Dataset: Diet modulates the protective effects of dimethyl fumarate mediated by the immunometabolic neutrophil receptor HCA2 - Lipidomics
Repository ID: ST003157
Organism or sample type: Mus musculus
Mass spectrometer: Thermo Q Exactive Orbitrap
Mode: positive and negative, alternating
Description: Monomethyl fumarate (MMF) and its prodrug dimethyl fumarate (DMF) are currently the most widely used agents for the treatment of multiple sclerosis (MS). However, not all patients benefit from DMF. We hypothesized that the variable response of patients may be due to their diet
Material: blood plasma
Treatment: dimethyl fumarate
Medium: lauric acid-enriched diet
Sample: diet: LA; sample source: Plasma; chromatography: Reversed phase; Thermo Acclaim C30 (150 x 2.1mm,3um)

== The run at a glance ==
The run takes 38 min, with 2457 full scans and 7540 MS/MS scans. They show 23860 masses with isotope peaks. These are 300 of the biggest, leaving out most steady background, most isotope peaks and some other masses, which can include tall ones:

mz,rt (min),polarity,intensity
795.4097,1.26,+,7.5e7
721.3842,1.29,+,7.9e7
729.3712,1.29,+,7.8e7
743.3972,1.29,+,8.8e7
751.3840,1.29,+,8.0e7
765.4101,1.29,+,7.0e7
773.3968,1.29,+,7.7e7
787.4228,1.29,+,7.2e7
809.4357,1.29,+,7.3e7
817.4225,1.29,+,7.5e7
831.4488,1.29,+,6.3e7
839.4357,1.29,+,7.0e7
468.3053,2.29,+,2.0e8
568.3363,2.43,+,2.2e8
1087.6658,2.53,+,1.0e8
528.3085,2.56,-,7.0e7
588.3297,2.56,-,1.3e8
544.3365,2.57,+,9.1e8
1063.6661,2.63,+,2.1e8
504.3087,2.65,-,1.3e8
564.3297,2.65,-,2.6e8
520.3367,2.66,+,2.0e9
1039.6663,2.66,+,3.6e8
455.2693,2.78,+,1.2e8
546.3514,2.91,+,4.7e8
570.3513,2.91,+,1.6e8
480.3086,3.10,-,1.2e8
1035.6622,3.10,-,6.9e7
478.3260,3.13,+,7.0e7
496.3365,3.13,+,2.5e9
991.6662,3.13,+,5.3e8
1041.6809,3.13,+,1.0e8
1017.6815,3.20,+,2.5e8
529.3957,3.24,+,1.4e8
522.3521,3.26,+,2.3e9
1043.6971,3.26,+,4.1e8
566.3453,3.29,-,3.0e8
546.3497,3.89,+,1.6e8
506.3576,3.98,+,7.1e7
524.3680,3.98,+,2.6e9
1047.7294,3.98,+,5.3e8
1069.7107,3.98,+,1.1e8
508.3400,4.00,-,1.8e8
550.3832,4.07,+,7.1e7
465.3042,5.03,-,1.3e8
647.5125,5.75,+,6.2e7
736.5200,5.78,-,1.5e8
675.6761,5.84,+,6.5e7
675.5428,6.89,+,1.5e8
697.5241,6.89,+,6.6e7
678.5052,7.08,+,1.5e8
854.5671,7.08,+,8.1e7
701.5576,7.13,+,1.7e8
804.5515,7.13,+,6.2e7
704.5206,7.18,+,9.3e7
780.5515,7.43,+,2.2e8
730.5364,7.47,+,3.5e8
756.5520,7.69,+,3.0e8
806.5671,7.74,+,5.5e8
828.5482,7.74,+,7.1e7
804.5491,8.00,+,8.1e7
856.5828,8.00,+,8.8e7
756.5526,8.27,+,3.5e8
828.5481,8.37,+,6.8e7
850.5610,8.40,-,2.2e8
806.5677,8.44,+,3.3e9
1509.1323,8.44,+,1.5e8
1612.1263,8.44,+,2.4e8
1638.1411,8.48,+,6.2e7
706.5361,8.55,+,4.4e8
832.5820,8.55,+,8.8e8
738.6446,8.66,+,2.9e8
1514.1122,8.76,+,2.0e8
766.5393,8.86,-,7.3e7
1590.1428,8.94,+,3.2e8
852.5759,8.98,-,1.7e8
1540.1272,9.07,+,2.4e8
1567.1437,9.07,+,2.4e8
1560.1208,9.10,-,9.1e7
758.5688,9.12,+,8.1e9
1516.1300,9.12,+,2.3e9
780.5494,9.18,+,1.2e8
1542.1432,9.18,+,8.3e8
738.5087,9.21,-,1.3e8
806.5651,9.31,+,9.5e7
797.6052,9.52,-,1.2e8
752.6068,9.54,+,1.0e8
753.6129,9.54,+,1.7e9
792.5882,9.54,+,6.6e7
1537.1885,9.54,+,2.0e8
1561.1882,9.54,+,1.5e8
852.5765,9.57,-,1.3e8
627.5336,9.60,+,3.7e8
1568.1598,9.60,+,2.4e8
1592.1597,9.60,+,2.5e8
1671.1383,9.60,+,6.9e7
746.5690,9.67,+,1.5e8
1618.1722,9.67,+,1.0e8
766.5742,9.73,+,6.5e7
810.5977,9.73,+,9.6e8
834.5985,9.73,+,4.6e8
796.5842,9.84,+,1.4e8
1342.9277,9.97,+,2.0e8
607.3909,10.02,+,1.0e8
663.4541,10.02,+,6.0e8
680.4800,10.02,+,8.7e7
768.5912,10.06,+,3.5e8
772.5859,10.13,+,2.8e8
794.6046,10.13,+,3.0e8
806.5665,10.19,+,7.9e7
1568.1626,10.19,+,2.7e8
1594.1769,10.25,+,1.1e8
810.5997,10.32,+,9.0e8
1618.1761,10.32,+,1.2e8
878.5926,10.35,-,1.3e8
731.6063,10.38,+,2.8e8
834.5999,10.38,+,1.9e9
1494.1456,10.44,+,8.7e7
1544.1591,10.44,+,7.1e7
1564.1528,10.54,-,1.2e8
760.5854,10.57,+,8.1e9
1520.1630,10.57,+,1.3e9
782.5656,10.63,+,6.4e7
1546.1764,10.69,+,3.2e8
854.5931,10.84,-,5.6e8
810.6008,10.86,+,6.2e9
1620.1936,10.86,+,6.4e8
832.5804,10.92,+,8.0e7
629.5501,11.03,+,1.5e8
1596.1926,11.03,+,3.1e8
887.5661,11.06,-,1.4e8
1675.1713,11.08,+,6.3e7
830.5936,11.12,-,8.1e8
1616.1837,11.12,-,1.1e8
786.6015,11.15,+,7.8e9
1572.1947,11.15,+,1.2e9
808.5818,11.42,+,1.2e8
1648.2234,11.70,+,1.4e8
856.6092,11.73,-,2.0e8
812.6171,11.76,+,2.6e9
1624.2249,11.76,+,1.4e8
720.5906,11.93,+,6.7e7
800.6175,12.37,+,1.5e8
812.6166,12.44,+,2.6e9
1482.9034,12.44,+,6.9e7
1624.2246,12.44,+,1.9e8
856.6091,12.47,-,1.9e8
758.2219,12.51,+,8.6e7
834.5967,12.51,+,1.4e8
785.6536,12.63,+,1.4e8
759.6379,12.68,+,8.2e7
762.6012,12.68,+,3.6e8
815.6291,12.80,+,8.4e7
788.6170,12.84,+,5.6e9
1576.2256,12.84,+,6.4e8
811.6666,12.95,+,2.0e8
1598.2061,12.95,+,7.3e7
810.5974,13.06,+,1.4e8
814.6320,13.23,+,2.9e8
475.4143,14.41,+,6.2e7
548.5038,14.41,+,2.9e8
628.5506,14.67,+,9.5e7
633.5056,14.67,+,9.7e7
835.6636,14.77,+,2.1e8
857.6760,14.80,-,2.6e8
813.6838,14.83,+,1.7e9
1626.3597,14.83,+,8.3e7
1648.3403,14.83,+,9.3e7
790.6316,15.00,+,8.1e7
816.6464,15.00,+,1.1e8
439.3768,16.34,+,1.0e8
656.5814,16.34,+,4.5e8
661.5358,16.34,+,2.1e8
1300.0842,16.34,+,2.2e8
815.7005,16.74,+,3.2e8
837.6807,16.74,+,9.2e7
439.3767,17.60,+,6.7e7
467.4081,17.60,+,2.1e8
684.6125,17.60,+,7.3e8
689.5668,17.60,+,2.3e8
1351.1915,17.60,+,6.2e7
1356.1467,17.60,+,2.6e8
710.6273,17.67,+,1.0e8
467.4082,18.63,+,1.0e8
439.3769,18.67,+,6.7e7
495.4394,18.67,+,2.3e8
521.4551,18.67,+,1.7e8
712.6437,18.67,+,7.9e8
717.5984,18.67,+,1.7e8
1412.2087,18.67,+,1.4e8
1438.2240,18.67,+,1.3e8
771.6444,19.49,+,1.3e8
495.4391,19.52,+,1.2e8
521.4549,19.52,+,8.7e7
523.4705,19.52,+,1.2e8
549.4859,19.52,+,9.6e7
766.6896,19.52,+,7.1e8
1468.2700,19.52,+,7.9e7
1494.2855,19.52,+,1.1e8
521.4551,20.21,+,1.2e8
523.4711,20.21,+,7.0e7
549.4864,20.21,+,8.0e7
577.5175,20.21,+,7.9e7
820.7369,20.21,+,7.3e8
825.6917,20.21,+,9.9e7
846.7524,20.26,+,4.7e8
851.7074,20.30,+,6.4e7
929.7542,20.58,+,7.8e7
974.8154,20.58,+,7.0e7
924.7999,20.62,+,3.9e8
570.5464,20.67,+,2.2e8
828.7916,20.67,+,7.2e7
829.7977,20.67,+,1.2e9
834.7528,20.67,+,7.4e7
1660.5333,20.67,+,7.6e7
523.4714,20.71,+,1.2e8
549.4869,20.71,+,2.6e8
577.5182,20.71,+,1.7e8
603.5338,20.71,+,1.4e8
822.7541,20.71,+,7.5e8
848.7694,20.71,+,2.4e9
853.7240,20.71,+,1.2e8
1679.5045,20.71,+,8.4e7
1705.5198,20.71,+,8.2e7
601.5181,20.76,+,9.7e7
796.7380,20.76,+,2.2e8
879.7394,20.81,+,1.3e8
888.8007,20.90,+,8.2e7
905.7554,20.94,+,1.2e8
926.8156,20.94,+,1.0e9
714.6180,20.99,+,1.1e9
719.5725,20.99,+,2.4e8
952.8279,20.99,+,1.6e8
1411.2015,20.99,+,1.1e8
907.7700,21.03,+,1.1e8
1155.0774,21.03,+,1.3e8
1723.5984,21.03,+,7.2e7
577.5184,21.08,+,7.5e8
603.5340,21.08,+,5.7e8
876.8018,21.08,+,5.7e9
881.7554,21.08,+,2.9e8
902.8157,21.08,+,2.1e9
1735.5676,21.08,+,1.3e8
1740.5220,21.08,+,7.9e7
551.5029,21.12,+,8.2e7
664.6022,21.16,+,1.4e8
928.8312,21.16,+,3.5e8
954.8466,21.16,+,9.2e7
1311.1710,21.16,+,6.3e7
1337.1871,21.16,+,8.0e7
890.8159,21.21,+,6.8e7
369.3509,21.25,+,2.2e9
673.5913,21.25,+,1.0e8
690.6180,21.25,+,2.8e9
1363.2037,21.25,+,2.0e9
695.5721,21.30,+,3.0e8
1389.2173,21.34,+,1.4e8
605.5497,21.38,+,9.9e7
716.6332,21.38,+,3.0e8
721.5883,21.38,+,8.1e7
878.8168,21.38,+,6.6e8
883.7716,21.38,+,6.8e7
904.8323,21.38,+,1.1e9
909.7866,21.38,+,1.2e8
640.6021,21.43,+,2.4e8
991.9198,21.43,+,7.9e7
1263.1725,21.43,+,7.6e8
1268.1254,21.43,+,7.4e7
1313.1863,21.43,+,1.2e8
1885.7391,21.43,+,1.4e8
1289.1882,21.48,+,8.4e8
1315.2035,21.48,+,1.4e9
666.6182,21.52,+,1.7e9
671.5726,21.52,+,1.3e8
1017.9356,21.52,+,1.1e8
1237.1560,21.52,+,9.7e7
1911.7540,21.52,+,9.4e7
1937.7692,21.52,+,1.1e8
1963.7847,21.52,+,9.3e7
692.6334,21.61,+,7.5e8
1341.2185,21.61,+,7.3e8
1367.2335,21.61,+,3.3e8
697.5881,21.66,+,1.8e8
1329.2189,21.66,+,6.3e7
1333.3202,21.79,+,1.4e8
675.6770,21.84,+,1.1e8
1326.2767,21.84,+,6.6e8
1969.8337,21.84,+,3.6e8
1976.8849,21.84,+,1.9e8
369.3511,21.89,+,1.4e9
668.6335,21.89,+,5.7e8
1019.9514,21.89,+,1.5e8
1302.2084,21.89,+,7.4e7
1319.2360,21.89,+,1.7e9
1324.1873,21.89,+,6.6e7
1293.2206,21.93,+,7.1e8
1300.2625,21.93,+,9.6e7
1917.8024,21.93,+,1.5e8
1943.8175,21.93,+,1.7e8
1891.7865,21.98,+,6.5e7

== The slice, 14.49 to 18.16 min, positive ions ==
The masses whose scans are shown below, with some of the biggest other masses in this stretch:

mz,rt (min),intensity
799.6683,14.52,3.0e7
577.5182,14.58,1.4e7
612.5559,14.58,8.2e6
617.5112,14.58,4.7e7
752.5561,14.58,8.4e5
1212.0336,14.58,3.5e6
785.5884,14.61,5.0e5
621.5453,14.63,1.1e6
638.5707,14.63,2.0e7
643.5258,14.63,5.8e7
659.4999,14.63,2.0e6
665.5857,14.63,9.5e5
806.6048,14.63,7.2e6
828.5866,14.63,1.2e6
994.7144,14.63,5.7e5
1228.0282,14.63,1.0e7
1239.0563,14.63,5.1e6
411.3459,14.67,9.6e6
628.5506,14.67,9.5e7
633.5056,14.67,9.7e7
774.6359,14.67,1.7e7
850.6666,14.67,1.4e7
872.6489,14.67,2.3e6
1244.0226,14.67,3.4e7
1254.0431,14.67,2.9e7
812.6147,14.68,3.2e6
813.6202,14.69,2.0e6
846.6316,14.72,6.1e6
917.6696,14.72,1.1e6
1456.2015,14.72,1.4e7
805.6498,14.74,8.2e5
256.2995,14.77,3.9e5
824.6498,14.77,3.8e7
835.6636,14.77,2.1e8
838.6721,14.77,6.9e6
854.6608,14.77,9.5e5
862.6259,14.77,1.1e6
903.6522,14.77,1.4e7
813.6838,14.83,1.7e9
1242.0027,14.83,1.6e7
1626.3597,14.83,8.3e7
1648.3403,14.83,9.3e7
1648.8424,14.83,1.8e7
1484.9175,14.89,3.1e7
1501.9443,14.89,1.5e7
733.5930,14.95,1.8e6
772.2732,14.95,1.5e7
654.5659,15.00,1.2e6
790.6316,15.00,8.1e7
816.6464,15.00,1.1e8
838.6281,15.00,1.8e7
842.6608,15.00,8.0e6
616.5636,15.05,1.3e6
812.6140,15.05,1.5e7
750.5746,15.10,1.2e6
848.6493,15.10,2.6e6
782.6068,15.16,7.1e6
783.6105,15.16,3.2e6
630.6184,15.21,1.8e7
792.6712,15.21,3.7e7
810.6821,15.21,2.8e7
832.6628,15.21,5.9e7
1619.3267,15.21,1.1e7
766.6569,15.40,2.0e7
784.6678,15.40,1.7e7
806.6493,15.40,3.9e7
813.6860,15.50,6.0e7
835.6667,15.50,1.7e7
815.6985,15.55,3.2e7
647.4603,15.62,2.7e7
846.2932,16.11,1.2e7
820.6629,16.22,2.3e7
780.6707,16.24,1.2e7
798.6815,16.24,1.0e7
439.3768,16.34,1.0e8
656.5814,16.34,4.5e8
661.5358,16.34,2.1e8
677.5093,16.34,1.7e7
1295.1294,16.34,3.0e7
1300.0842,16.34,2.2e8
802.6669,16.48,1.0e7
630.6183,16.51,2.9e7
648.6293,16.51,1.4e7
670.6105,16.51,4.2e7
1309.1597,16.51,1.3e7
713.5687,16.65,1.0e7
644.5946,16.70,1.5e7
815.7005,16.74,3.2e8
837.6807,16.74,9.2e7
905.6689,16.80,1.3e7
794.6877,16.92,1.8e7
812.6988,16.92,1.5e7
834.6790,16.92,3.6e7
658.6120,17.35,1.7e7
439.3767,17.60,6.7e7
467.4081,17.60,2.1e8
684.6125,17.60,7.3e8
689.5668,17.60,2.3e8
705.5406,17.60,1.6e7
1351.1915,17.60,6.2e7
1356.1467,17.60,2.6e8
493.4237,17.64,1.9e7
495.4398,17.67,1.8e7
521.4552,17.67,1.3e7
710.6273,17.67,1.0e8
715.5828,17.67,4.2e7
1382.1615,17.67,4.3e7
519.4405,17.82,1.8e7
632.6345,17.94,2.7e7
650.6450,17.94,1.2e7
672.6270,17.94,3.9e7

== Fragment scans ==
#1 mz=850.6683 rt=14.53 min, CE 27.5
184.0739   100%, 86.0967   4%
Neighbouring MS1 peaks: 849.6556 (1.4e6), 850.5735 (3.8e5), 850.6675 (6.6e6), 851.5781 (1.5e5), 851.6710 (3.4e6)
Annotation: [M+H]+ of PC O-42:5, C50H92NO7P (rule-based lipid annotation).
Fragment ions: 86.0967 = C5H12N+; 184.0739 = C5H15NO4P+

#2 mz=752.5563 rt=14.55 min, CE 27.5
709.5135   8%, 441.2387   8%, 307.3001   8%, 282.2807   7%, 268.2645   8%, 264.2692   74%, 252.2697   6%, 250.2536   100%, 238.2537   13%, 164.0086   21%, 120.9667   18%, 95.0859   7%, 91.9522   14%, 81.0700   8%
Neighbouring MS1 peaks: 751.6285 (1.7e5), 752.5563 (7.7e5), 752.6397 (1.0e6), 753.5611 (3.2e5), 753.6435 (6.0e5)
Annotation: Likely the lipid PE O-36:2 (C41H80NO7P, [M+Na]+). A better scan would help confirm this. The spectrum may be mixed.
Fragment ions: 81.0700 = C6H9+; 95.0859 = C7H11+; 164.0086 = C2H8NNaO4P+; 238.2537 = C16H32N+; 252.2697 = C17H34N+; 268.2645 = C17H34NO+; 282.2807 = C18H36NO+; 441.2387 = C21H39NaO6P+; 709.5135 = C39H75NaO7P+ (loss of C2H5N)

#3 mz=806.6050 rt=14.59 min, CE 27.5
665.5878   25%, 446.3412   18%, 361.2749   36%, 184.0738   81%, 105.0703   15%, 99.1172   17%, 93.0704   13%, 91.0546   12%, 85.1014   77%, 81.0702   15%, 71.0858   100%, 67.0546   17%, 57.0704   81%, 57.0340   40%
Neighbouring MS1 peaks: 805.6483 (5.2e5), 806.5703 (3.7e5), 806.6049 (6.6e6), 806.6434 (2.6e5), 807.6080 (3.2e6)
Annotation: Tentative composition C47H85NO7P+.
Fragment ions: 57.0340 = C3H5O+; 57.0704 = C4H9+; 67.0546 = C5H7+; 71.0858 = C5H11+; 81.0702 = C6H9+; 85.1014 = C6H13+; 91.0546 = C7H7+; 93.0704 = C7H9+; 99.1172 = C7H15+; 105.0703 = C8H9+; 184.0738 = C5H15NO4P+; 361.2749 = C23H37O3+; 446.3412 = C24H49NO4P+; 665.5878 = C45H77O3+

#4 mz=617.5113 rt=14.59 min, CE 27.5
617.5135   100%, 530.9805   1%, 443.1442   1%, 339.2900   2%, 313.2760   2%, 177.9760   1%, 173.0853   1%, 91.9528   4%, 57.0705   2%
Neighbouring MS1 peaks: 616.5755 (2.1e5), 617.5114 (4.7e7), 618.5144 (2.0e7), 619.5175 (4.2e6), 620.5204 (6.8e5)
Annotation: Tentative composition C37H70NaO5+. A better scan would help confirm this.

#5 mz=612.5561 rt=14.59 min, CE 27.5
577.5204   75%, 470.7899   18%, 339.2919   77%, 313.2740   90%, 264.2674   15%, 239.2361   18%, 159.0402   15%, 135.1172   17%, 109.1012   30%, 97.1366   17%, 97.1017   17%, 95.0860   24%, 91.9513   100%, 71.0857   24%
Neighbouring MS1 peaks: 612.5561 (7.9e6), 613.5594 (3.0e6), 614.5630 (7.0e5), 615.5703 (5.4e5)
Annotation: Comes out with scan 4, and together they fit one molecule, C37H70O5, as [M+Na]+ there and [M+NH4]+ here. Level 3: DG 16:0_18:1 | C37H70O5 | [M+NH4]+.
Fragment ions: 71.0857 = C5H11+; 95.0860 = C7H11+; 97.1017 = C7H13+; 109.1012 = C8H13+; 135.1172 = C10H15+; 239.2361 = C16H31O+; 264.2674 = C18H34N+; 313.2740 = C19H37O3+; 339.2919 = C21H39O3+; 577.5204 = C37H69O4+ (loss of H2O + NH3)

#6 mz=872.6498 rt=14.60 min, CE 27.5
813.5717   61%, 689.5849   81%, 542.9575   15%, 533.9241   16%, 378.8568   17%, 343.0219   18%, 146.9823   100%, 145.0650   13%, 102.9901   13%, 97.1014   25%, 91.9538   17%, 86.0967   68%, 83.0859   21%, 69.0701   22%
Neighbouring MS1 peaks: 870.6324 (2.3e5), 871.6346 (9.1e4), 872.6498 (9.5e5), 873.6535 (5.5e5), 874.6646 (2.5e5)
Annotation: Elutes with scan 1, and together they fit one molecule, C50H92NO7P, as [M+H]+ there and [M+Na]+ here. So this ion is probably C50H92NNaO7P+.
Fragment ions: 69.0701 = C5H9+; 83.0859 = C6H11+; 86.0967 = C5H12N+; 97.1014 = C7H13+; 145.0650 = C10H9O+; 146.9823 = C2H5NaO4P+

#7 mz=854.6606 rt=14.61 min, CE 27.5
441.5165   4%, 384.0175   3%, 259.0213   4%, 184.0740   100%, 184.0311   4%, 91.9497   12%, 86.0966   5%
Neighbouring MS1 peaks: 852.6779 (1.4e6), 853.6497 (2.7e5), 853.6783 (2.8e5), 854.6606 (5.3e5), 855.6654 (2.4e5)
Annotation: Tentative composition C49H93NO8P+. A better scan would help confirm this.
Fragment ions: 86.0966 = C5H12N+; 184.0740 = C5H15NO4P+

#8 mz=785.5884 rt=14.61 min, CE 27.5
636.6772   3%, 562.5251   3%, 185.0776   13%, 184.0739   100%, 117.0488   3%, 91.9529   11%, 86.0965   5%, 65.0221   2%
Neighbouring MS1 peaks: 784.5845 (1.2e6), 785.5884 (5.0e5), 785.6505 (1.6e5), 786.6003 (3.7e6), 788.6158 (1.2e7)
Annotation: Lipid PC 36:3 (C44H82NO8P, [M+H]+); chains and positions are not fixed. What was isolated is the M+1 isotope of that ion.

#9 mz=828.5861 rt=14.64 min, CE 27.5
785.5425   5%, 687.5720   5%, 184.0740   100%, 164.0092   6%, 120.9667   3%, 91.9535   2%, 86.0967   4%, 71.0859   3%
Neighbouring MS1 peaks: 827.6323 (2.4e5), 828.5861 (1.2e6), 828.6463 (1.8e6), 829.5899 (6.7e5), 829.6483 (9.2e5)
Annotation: Tentative composition C44H88KNO8P+. This ion alone may not settle the call. The spectrum may be mixed.
Fragment ions: 687.5720 = C42H80KO4+; 785.5425 = C42H83KO8P+ (loss of C2H5N)

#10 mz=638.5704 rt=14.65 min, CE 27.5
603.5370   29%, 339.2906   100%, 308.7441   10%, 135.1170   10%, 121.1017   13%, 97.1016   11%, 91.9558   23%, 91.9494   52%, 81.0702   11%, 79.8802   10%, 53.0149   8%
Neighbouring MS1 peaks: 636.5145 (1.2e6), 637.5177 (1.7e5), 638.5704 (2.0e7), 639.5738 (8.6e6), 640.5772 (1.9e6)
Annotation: The fragments point to diacylglycerol: DG 18:1_18:1, C39H72O5, [M+NH4]+.
Fragment ions: 81.0702 = C6H9+; 97.1016 = C7H13+; 121.1017 = C9H13+; 135.1170 = C10H15+; 339.2906 = C21H39O3+; 603.5370 = C39H71O4+ (loss of H2O + NH3)

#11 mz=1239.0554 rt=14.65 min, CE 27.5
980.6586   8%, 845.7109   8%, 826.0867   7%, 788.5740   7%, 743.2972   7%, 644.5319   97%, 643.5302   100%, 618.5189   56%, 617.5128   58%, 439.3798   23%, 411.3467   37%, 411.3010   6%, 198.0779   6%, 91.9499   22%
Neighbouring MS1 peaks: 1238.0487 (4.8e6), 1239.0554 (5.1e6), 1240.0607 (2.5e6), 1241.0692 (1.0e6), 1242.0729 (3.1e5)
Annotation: Tentative composition C74H144NO12+. This ion alone may not settle the call. Some main peaks are unassigned, so the spectrum may be mixed.

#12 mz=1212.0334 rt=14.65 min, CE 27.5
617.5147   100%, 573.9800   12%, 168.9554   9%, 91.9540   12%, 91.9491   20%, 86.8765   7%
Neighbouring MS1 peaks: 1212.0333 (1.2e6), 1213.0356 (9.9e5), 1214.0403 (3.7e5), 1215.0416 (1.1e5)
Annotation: Comes out with scan 5, and the two masses fit one molecule, C37H70O5, as [M+NH4]+ there and [2M+Na]+ here. That would make the ion C74H140NaO10+.

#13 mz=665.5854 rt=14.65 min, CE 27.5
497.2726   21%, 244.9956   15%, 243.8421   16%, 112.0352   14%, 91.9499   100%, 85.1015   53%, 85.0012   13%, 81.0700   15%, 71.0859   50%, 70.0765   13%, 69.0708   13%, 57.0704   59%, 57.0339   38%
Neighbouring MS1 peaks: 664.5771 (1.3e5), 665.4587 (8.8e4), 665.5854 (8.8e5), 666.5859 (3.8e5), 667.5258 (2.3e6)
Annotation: Appears at about the same time as scan 3, which has this ion among its fragments, so it may be a piece formed before the scan. Without that clue: Small ions: 85.1015 C6H13+, 81.0700 C6H9+, 71.0859 C5H11+, 69.0708 C5H9+, 57.0704 C4H9+, 57.0339 C3H5O+.

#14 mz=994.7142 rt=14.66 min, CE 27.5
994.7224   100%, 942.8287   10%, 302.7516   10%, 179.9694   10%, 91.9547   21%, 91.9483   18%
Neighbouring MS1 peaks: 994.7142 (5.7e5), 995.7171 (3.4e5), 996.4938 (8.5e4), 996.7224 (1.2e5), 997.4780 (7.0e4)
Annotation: Tentative composition C54H101NNaO13+. This ion alone may not settle the call.

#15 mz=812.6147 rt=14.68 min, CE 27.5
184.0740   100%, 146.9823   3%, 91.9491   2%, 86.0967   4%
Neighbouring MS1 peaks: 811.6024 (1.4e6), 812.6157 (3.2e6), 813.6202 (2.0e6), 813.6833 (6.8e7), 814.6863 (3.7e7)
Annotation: Likely formula C46H86NO8P ([M+H]+, ion C46H87NO8P+). Class: Glycerophospholipids.
Fragment ions: 86.0967 = C5H12N+; 184.0740 = C5H15NO4P+

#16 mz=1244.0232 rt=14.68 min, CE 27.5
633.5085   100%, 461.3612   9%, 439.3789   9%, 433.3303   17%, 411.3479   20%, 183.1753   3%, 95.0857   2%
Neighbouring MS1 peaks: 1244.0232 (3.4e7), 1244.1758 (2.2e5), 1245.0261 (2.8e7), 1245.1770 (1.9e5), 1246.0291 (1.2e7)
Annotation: Composition C74H140NaO12+; not identified further. This ion alone may not settle the call. Some main peaks are unassigned, so the spectrum may be mixed.

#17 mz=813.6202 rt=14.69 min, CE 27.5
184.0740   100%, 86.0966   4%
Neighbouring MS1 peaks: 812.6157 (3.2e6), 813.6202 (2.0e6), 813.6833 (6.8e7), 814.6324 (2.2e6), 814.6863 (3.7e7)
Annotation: Likely the lipid PC 38:3 (C46H86NO8P, [M+H]+). What was isolated is the M+1 isotope of that ion. The spectrum may be mixed.

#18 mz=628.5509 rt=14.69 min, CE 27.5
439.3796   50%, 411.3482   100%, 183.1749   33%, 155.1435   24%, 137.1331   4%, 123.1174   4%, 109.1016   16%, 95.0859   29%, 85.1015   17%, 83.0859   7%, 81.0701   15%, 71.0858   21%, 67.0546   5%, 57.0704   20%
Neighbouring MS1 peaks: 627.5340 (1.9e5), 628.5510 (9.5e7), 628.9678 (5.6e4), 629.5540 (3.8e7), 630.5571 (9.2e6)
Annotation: [M+NH4]+ of TG 34:0, C37H70O6 (rule-based lipid annotation).
Fragment ions: 57.0704 = C4H9+; 67.0546 = C5H7+; 71.0858 = C5H11+; 81.0701 = C6H9+; 83.0859 = C6H11+; 85.1015 = C6H13+; 95.0859 = C7H11+; 109.1016 = C8H13+; 123.1174 = C9H15+; 155.1435 = C10H19O+; 183.1749 = C12H23O+; 411.3482 = C25H47O4+; 439.3796 = C27H51O4+

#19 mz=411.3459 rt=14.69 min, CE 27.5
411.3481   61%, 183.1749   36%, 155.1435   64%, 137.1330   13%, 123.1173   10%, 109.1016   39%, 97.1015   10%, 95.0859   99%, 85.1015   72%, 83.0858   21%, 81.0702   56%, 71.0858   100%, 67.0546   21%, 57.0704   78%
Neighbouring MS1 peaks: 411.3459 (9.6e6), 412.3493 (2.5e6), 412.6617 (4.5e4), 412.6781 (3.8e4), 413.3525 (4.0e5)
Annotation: Tentative composition C25H47O4+.
Fragment ions: 57.0704 = C4H9+; 67.0546 = C5H7+; 71.0858 = C5H11+; 81.0702 = C6H9+; 83.0858 = C6H11+; 85.1015 = C6H13+; 95.0859 = C7H11+; 97.1015 = C7H13+; 109.1016 = C8H13+; 123.1173 = C9H15+; 137.1330 = C10H17+; 155.1435 = C10H19O+; 183.1749 = C12H23O+; 411.3481 = C25H47O4+ (precursor)

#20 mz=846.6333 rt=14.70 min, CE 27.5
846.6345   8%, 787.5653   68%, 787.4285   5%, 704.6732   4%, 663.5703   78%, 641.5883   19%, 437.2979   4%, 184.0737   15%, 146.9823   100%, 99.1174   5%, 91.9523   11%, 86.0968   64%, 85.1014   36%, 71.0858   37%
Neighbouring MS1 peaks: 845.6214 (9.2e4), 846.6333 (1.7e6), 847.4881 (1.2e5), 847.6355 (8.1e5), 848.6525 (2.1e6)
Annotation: Likely the lipid PC O-40:4 (C48H90NO7P, [M+Na]+). A better scan would help confirm this.
Fragment ions: 71.0858 = C5H11+; 85.1014 = C6H13+; 86.0968 = C5H12N+; 99.1174 = C7H15+; 146.9823 = C2H5NaO4P+; 787.5653 = C45H81NaO7P+ (loss of C3H9N); 846.6345 = C48H90NNaO7P+ (precursor)

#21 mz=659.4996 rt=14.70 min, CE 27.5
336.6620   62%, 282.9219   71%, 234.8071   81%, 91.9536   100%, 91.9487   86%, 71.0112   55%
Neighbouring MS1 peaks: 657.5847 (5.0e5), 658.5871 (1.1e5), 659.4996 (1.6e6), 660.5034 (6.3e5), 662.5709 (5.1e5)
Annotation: Comes out with scan 10, and together they fit one molecule, C39H72O5, as [M+NH4]+ there and [M+K]+ here. The ion is then C39H72KO5+.

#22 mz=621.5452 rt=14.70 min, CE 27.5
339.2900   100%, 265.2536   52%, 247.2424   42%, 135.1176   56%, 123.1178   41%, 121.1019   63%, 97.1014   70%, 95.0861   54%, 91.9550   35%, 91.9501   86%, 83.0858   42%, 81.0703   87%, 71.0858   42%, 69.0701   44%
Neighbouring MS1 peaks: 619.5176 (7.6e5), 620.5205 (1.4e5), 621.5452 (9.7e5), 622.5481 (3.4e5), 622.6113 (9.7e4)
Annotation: Likely formula C39H72O5 ([M+H]+, ion C39H73O5+). Class: Glycerolipids.
Fragment ions: 69.0701 = C5H9+; 71.0858 = C5H11+; 81.0703 = C6H9+; 83.0858 = C6H11+; 95.0861 = C7H11+; 97.1014 = C7H13+; 121.1019 = C9H13+; 123.1178 = C9H15+; 135.1176 = C10H15+; 247.2424 = C18H31+; 265.2536 = C18H33O+; 339.2900 = C21H39O3+

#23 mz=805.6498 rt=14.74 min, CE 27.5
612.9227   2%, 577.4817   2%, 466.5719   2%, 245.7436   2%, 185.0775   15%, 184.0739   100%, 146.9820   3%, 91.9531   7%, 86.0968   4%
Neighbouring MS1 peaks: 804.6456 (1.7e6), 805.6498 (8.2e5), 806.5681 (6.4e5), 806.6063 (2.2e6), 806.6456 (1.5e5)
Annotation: Tentative composition C44H90N2O8P+. This ion alone may not settle the call.
Fragment ions: 86.0968 = C5H12N+; 184.0739 = C5H15NO4P+

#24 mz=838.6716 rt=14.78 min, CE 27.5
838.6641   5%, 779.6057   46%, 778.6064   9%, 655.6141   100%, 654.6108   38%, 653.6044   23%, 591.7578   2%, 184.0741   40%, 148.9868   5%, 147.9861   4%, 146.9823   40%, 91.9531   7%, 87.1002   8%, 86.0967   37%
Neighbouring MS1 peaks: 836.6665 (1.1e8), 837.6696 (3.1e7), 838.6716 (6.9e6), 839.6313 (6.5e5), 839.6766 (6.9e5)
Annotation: Tentative composition C46H94N3NaO6P+. This ion alone may not settle the call.
Fragment ions: 86.0967 = C5H12N+; 146.9823 = C2H5NaO4P+; 778.6064 = C44H86NNaO6P+ (loss of C2H8N2); 779.6057 = C43H85N2NaO6P+ (loss of C3H9N)

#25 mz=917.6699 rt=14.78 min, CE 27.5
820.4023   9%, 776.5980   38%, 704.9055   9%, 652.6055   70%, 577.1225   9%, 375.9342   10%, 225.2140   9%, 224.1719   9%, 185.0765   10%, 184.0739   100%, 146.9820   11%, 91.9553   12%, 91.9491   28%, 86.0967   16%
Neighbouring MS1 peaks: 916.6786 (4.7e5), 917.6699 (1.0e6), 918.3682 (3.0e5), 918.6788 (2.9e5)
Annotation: Small ions: 86.0967 C5H12N+.

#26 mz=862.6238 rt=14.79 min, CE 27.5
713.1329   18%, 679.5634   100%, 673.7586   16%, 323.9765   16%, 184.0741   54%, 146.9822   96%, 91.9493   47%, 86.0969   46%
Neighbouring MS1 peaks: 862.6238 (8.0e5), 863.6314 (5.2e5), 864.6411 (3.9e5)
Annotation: Tentative composition C48H90NNaO8P+. Class: Glycerophospholipids.
Fragment ions: 86.0969 = C5H12N+; 146.9822 = C2H5NaO4P+

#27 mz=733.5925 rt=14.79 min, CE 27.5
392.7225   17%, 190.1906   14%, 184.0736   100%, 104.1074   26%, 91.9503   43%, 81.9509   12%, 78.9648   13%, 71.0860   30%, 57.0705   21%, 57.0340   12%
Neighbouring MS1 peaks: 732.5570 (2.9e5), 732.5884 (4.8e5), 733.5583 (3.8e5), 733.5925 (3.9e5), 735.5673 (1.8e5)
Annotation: Tentative composition C41H83NO7P+. Class: Glycerophospholipids. What was isolated is the M+1 isotope of that ion.

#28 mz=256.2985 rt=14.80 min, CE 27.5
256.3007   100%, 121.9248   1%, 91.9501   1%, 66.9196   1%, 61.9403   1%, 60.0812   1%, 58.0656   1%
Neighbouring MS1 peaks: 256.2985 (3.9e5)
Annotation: Tentative composition C17H38N+.

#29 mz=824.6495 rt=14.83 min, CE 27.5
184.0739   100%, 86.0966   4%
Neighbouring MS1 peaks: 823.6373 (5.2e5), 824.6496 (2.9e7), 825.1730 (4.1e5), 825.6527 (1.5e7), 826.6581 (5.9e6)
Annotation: Elutes with scan 20, and the two masses fit one molecule, C48H90NO7P, as [M+Na]+ there and [M+H]+ here. Lipid PC O-40:4 (C48H90NO7P, [M+H]+); chains and positions are not fixed.
Fragment ions: 184.0739 = C5H15NO4P+

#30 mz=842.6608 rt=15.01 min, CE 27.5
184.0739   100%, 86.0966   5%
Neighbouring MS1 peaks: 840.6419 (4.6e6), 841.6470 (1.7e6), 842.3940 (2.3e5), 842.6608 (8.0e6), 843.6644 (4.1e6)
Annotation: Likely formula C48H92NO8P ([M+H]+, ion C48H93NO8P+). Class: Glycerophospholipids.
Fragment ions: 86.0966 = C5H12N+; 184.0739 = C5H15NO4P+

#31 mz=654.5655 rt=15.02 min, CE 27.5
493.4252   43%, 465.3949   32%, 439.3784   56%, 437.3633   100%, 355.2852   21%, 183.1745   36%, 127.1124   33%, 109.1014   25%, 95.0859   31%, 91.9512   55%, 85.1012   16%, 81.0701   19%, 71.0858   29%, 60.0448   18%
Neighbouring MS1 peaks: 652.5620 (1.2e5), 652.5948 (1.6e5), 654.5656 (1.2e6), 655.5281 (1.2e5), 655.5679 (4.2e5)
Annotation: Composition C39H76NO6+; not identified further. Class: Glycerolipids.
Fragment ions: 71.0858 = C5H11+; 81.0701 = C6H9+; 85.1012 = C6H13+; 95.0859 = C7H11+; 109.1014 = C8H13+; 127.1124 = C8H15O+; 183.1745 = C12H23O+; 355.2852 = C21H39O4+; 437.3633 = C27H49O4+; 439.3784 = C27H51O4+; 465.3949 = C29H53O4+; 493.4252 = C31H57O4+

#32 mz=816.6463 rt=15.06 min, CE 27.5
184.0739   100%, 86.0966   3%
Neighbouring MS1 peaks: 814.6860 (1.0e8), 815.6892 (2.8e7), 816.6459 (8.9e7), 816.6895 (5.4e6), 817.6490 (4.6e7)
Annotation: Likely formula C46H90NO8P ([M+H]+, ion C46H91NO8P+). Class: Glycerophospholipids.
Fragment ions: 184.0739 = C5H15NO4P+

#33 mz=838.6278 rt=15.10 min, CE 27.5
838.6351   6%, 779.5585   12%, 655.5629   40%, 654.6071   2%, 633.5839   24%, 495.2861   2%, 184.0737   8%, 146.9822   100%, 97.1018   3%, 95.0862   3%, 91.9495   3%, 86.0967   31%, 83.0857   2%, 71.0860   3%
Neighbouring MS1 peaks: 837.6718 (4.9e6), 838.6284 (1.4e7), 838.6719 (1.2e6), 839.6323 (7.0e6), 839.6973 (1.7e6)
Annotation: Comes out with scan 32, and the two masses fit one molecule, C46H90NO8P, as [M+H]+ there and [M+Na]+ here. Lipid PC 38:1 (C46H90NO8P, [M+Na]+); chains and positions are not fixed. This ion alone may not settle the call.
Fragment ions: 86.0967 = C5H12N+; 146.9822 = C2H5NaO4P+; 779.5585 = C43H81NaO8P+ (loss of C3H9N); 838.6351 = C46H90NNaO8P+ (precursor)

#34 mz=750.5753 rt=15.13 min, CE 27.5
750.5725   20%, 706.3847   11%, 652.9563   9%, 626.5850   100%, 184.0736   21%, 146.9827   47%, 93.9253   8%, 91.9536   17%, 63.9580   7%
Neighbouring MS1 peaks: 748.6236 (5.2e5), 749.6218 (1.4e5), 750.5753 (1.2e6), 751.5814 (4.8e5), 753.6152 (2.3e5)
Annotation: Tentative formulas, best first: C42H82NNaO6P+ 0.15.

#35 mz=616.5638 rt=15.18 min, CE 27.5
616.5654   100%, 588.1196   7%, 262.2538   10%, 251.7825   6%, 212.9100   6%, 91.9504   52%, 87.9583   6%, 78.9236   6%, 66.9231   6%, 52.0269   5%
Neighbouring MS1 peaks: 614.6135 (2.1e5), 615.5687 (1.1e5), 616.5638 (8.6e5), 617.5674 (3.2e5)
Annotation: Reads as inorganic or metal-containing ion.

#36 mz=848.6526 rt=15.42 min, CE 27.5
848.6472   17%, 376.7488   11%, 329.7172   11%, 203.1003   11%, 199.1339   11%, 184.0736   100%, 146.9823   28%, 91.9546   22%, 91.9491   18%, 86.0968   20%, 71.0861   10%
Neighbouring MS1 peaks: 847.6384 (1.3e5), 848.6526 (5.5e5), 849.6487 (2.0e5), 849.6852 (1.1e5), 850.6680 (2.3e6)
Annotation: A weak lead: PC O-42:6, C50H90NO7P, [M+H]+. A better scan would help confirm this.
Fragment ions: 71.0861 = C5H11+; 86.0968 = C5H12N+; 184.0736 = C5H15NO4P+; 199.1339 = C11H19O3+; 848.6472 = C50H91NO7P+ (precursor)

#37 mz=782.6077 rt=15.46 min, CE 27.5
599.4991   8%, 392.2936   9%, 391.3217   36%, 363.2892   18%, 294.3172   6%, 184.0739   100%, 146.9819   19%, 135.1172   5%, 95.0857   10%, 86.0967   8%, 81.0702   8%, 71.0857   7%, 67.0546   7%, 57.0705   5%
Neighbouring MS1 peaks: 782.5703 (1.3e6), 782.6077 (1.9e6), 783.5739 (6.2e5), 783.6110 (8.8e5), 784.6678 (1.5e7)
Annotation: Composition C45H85NO7P+; not identified further. Class: Glycerophospholipids.
Fragment ions: 57.0705 = C4H9+; 67.0546 = C5H7+; 71.0857 = C5H11+; 81.0702 = C6H9+; 86.0967 = C5H12N+; 95.0857 = C7H11+; 135.1172 = C10H15+; 184.0739 = C5H15NO4P+; 294.3172 = C20H40N+; 363.2892 = C23H39O3+; 391.3217 = C25H43O3+

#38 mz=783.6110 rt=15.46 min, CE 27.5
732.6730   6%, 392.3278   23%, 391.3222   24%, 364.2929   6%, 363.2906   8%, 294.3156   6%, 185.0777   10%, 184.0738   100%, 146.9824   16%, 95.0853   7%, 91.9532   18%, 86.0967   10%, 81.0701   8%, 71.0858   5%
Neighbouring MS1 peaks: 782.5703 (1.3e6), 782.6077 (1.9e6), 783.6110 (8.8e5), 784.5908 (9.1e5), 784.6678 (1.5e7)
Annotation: Tentative composition C45H85NO7P+. Class: Glycerophospholipids. What was isolated is the M+1 isotope of that ion.

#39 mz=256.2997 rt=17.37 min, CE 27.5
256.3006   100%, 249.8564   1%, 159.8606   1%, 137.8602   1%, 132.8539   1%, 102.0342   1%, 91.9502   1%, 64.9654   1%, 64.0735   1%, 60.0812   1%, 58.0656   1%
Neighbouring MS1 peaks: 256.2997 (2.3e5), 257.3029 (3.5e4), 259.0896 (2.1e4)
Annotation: Tentative composition C17H38N+.

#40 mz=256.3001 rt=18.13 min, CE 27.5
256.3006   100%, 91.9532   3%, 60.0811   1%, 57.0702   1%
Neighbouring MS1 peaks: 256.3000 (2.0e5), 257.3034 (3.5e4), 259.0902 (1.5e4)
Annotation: Composition C17H38N+; not identified further.

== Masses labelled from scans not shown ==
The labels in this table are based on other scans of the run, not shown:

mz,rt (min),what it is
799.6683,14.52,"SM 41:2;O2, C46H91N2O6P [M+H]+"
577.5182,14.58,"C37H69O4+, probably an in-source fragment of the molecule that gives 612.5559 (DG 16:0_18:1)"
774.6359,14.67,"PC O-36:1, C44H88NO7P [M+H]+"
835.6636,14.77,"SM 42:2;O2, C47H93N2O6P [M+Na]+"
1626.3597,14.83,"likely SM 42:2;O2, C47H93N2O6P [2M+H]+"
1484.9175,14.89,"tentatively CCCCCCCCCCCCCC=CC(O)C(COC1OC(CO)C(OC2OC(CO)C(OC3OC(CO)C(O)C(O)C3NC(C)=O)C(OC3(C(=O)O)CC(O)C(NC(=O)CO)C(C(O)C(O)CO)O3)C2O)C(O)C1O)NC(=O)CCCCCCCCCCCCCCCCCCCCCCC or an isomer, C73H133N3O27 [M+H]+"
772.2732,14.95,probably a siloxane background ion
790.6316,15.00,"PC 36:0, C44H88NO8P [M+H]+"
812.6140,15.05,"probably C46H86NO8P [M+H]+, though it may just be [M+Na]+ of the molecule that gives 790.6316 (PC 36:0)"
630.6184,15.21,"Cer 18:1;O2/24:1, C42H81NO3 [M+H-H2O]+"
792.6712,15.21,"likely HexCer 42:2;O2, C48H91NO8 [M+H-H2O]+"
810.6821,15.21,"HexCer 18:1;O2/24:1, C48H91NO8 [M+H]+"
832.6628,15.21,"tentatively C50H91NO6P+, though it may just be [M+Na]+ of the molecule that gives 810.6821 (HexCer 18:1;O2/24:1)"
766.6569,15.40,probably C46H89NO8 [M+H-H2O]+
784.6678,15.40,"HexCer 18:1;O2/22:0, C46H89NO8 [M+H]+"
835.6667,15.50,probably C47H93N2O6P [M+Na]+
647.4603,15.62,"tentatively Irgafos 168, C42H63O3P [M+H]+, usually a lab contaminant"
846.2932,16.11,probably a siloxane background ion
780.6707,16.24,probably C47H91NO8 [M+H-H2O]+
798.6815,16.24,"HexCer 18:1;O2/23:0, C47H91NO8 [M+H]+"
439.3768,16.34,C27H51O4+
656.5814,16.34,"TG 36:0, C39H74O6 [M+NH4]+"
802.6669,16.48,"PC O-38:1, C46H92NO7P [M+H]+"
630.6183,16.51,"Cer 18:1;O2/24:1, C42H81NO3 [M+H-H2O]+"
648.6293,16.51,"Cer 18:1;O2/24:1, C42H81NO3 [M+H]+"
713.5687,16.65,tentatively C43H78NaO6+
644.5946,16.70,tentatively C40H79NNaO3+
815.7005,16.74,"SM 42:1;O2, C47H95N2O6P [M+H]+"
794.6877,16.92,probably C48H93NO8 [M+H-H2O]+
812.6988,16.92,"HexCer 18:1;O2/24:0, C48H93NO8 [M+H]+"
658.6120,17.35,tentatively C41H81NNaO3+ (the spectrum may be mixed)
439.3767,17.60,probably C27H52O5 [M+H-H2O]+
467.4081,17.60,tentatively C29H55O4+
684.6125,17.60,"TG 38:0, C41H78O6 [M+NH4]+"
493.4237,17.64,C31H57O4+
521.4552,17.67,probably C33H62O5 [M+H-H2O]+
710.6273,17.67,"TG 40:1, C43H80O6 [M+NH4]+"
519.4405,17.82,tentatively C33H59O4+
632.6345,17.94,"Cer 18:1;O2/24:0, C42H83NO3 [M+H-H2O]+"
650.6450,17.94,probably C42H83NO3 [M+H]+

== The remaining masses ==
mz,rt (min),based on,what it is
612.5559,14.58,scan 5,"DG 16:0_18:1, C37H70O5 [M+NH4]+"
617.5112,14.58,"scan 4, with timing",probably [M+Na]+ of the molecule that gives 612.5559 (DG 16:0_18:1)
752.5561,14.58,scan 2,"likely PE O-36:2, C41H80NO7P [M+Na]+ (the spectrum may be mixed)"
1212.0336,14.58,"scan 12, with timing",probably [2M+Na]+ of the molecule that gives 612.5559 (DG 16:0_18:1)
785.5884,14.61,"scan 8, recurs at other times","perhaps an isotope peak of C44H83NO8P+ (perhaps background, or a peak's tail)"
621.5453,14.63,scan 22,probably C39H72O5 [M+H]+
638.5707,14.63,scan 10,"DG 18:1_18:1, C39H72O5 [M+NH4]+"
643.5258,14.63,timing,probably [M+Na]+ of the molecule that gives 638.5707 (DG 18:1_18:1)
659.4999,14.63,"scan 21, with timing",probably [M+K]+ of the molecule that gives 638.5707 (DG 18:1_18:1)
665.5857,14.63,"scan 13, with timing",probably an in-source fragment of the molecule that gives 806.6048 (tentatively C47H85NO7P+)
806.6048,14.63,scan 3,tentatively C47H85NO7P+
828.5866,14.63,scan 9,tentatively C44H88KNO8P+ (the spectrum may be mixed)
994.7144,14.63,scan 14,tentatively C54H101NNaO13+
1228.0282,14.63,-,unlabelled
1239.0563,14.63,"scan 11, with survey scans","probably an isotope peak of 1238.0490, and not the ion that its scan alone suggests"
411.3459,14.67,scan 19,tentatively C25H47O4+
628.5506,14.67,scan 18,"TG 34:0, C37H70O6 [M+NH4]+"
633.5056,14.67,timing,probably [M+Na]+ of the molecule that gives 628.5506 (TG 34:0)
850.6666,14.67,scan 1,"PC O-42:5, C50H92NO7P [M+H]+"
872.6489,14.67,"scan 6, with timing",probably [M+Na]+ of the molecule that gives 850.6666 (PC O-42:5)
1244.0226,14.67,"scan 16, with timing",probably [2M+Na]+ of the molecule that gives 628.5506 (TG 34:0)
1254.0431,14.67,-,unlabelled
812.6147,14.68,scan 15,probably C46H86NO8P [M+H]+
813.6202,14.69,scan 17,perhaps an isotope peak of C46H87NO8P+
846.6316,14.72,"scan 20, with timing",probably [M+Na]+ of the molecule that gives 824.6498 (PC O-40:4)
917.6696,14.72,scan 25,unlabelled
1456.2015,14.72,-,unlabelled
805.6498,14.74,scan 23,tentatively C44H90N2O8P+
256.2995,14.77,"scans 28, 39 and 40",tentatively C17H38N+
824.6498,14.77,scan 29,"PC O-40:4, C48H90NO7P [M+H]+"
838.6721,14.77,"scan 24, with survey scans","probably an isotope peak of 835.6636, and not the ion that its scan alone suggests"
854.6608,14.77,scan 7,tentatively C49H93NO8P+
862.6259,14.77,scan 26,tentatively C48H90NNaO8P+
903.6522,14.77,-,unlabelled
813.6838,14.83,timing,probably [M+H]+ of the molecule that gives 835.6636 (SM 42:2;O2)
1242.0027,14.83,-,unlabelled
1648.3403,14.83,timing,probably [2M+Na]+ of the molecule that gives 835.6636 (SM 42:2;O2)
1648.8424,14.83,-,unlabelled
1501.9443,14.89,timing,probably [M+NH4]+ of the molecule that gives 1484.9175 (C73H133N3O27)
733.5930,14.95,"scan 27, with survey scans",probably an isotope peak of 732.5884
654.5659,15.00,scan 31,C39H76NO6+
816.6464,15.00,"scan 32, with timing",probably [M+H]+ of the molecule that gives 838.6281 (likely PC 38:1)
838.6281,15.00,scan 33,"likely PC 38:1, C46H90NO8P [M+Na]+"
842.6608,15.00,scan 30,probably C48H92NO8P [M+H]+
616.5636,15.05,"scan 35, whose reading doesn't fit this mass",unlabelled
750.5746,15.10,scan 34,unlabelled
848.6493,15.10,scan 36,"tentatively PC O-42:6, C50H90NO7P [M+H]+"
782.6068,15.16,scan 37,C45H85NO7P+
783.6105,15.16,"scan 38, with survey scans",probably an isotope peak of 782.6068
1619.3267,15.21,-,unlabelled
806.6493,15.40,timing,probably [M+Na]+ of the molecule that gives 784.6678 (HexCer 18:1;O2/22:0)
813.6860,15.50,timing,probably [M+H]+ of the molecule that gives 835.6667 (C47H93N2O6P)
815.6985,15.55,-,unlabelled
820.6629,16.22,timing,probably [M+Na]+ of the molecule that gives 798.6815 (HexCer 18:1;O2/23:0)
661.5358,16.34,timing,probably [M+Na]+ of the molecule that gives 656.5814 (TG 36:0)
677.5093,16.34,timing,probably [M+K]+ of the molecule that gives 656.5814 (TG 36:0)
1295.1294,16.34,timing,probably [2M+NH4]+ of the molecule that gives 656.5814 (TG 36:0)
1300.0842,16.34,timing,probably [2M+Na]+ of the molecule that gives 656.5814 (TG 36:0)
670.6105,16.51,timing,probably [M+Na]+ of the molecule that gives 648.6293 (Cer 18:1;O2/24:1)
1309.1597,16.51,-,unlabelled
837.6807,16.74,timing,probably [M+Na]+ of the molecule that gives 815.7005 (SM 42:1;O2)
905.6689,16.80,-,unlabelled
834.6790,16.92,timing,probably [M+Na]+ of the molecule that gives 812.6988 (HexCer 18:1;O2/24:0)
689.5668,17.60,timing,probably [M+Na]+ of the molecule that gives 684.6125 (TG 38:0)
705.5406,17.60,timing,probably [M+K]+ of the molecule that gives 684.6125 (TG 38:0)
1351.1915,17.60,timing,probably [2M+NH4]+ of the molecule that gives 684.6125 (TG 38:0)
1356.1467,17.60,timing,probably [2M+Na]+ of the molecule that gives 684.6125 (TG 38:0)
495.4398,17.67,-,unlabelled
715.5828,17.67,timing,probably [M+Na]+ of the molecule that gives 710.6273 (TG 40:1)
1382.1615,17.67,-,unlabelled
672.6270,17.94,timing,probably [M+Na]+ of the molecule that gives 650.6450 (C42H83NO3)

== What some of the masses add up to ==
- At 14.58 min, 4 masses probably come from one molecule, DG 16:0_18:1 (C37H70O5): 612.5559 [M+NH4]+, 617.5112 [M+Na]+, 1212.0336 [2M+Na]+ and 577.5182 fragment.
- At 14.63 min, 3 masses probably come from one molecule, DG 18:1_18:1 (C39H72O5): 638.5707 [M+NH4]+, 643.5258 [M+Na]+ and 659.4999 [M+K]+.
- At 14.67 min, 3 masses probably come from one molecule, TG 34:0 (C37H70O6): 628.5506 [M+NH4]+, 633.5056 [M+Na]+ and 1244.0226 [2M+Na]+.
- At 14.67 min, 2 masses probably come from one molecule, PC O-42:5 (C50H92NO7P): 850.6666 [M+H]+ and 872.6489 [M+Na]+.
- At 14.77 min, 2 masses probably come from one molecule, PC O-40:4 (C48H90NO7P): 824.6498 [M+H]+ and 846.6316 [M+Na]+.
- At 14.77 min, 3 masses probably come from one molecule, SM 42:2;O2 (C47H93N2O6P): 835.6636 [M+Na]+, 813.6838 [M+H]+ and 1648.3403 [2M+Na]+.
- At 14.89 min, 2 masses probably come from one molecule, tentatively CCCCCCCCCCCCCC=CC(O)C(COC1OC(CO)C(OC2OC(CO)C(OC3OC(CO)C(O)C(O)C3NC(C)=O)C(OC3(C(=O)O)CC(O)C(NC(=O)CO)C(C(O)C(O)CO)O3)C2O)C(O)C1O)NC(=O)CCCCCCCCCCCCCCCCCCCCCCC or an isomer (C73H133N3O27): 1484.9175 [M+H]+ and 1501.9443 [M+NH4]+.
- At 15.00 min, 2 masses probably come from one molecule, likely PC 38:1 (C46H90NO8P): 838.6281 [M+Na]+ and 816.6464 [M+H]+.
- At 15.40 min, 2 masses probably come from one molecule, HexCer 18:1;O2/22:0 (C46H89NO8): 784.6678 [M+H]+ and 806.6493 [M+Na]+.
- At 15.50 min, 2 masses probably come from one molecule, C47H93N2O6P: 835.6667 [M+Na]+ and 813.6860 [M+H]+.
- At 16.24 min, 2 masses probably come from one molecule, HexCer 18:1;O2/23:0 (C47H91NO8): 798.6815 [M+H]+ and 820.6629 [M+Na]+.
- At 16.34 min, 5 masses probably come from one molecule, TG 36:0 (C39H74O6): 656.5814 [M+NH4]+, 661.5358 [M+Na]+, 677.5093 [M+K]+, 1300.0842 [2M+Na]+ and 1295.1294 [2M+NH4]+.
- At 16.51 min, 2 masses probably come from one molecule, Cer 18:1;O2/24:1 (C42H81NO3): 648.6293 [M+H]+ and 670.6105 [M+Na]+.
- At 16.74 min, 2 masses probably come from one molecule, SM 42:1;O2 (C47H95N2O6P): 815.7005 [M+H]+ and 837.6807 [M+Na]+.
- At 16.92 min, 2 masses probably come from one molecule, HexCer 18:1;O2/24:0 (C48H93NO8): 812.6988 [M+H]+ and 834.6790 [M+Na]+.
- At 17.60 min, 5 masses probably come from one molecule, TG 38:0 (C41H78O6): 684.6125 [M+NH4]+, 689.5668 [M+Na]+, 705.5406 [M+K]+, 1356.1467 [2M+Na]+ and 1351.1915 [2M+NH4]+.
- At 17.67 min, 2 masses probably come from one molecule, TG 40:1 (C43H80O6): 710.6273 [M+NH4]+ and 715.5828 [M+Na]+.
- At 17.94 min, 2 masses probably come from one molecule, C42H83NO3: 650.6450 [M+H]+ and 672.6270 [M+Na]+.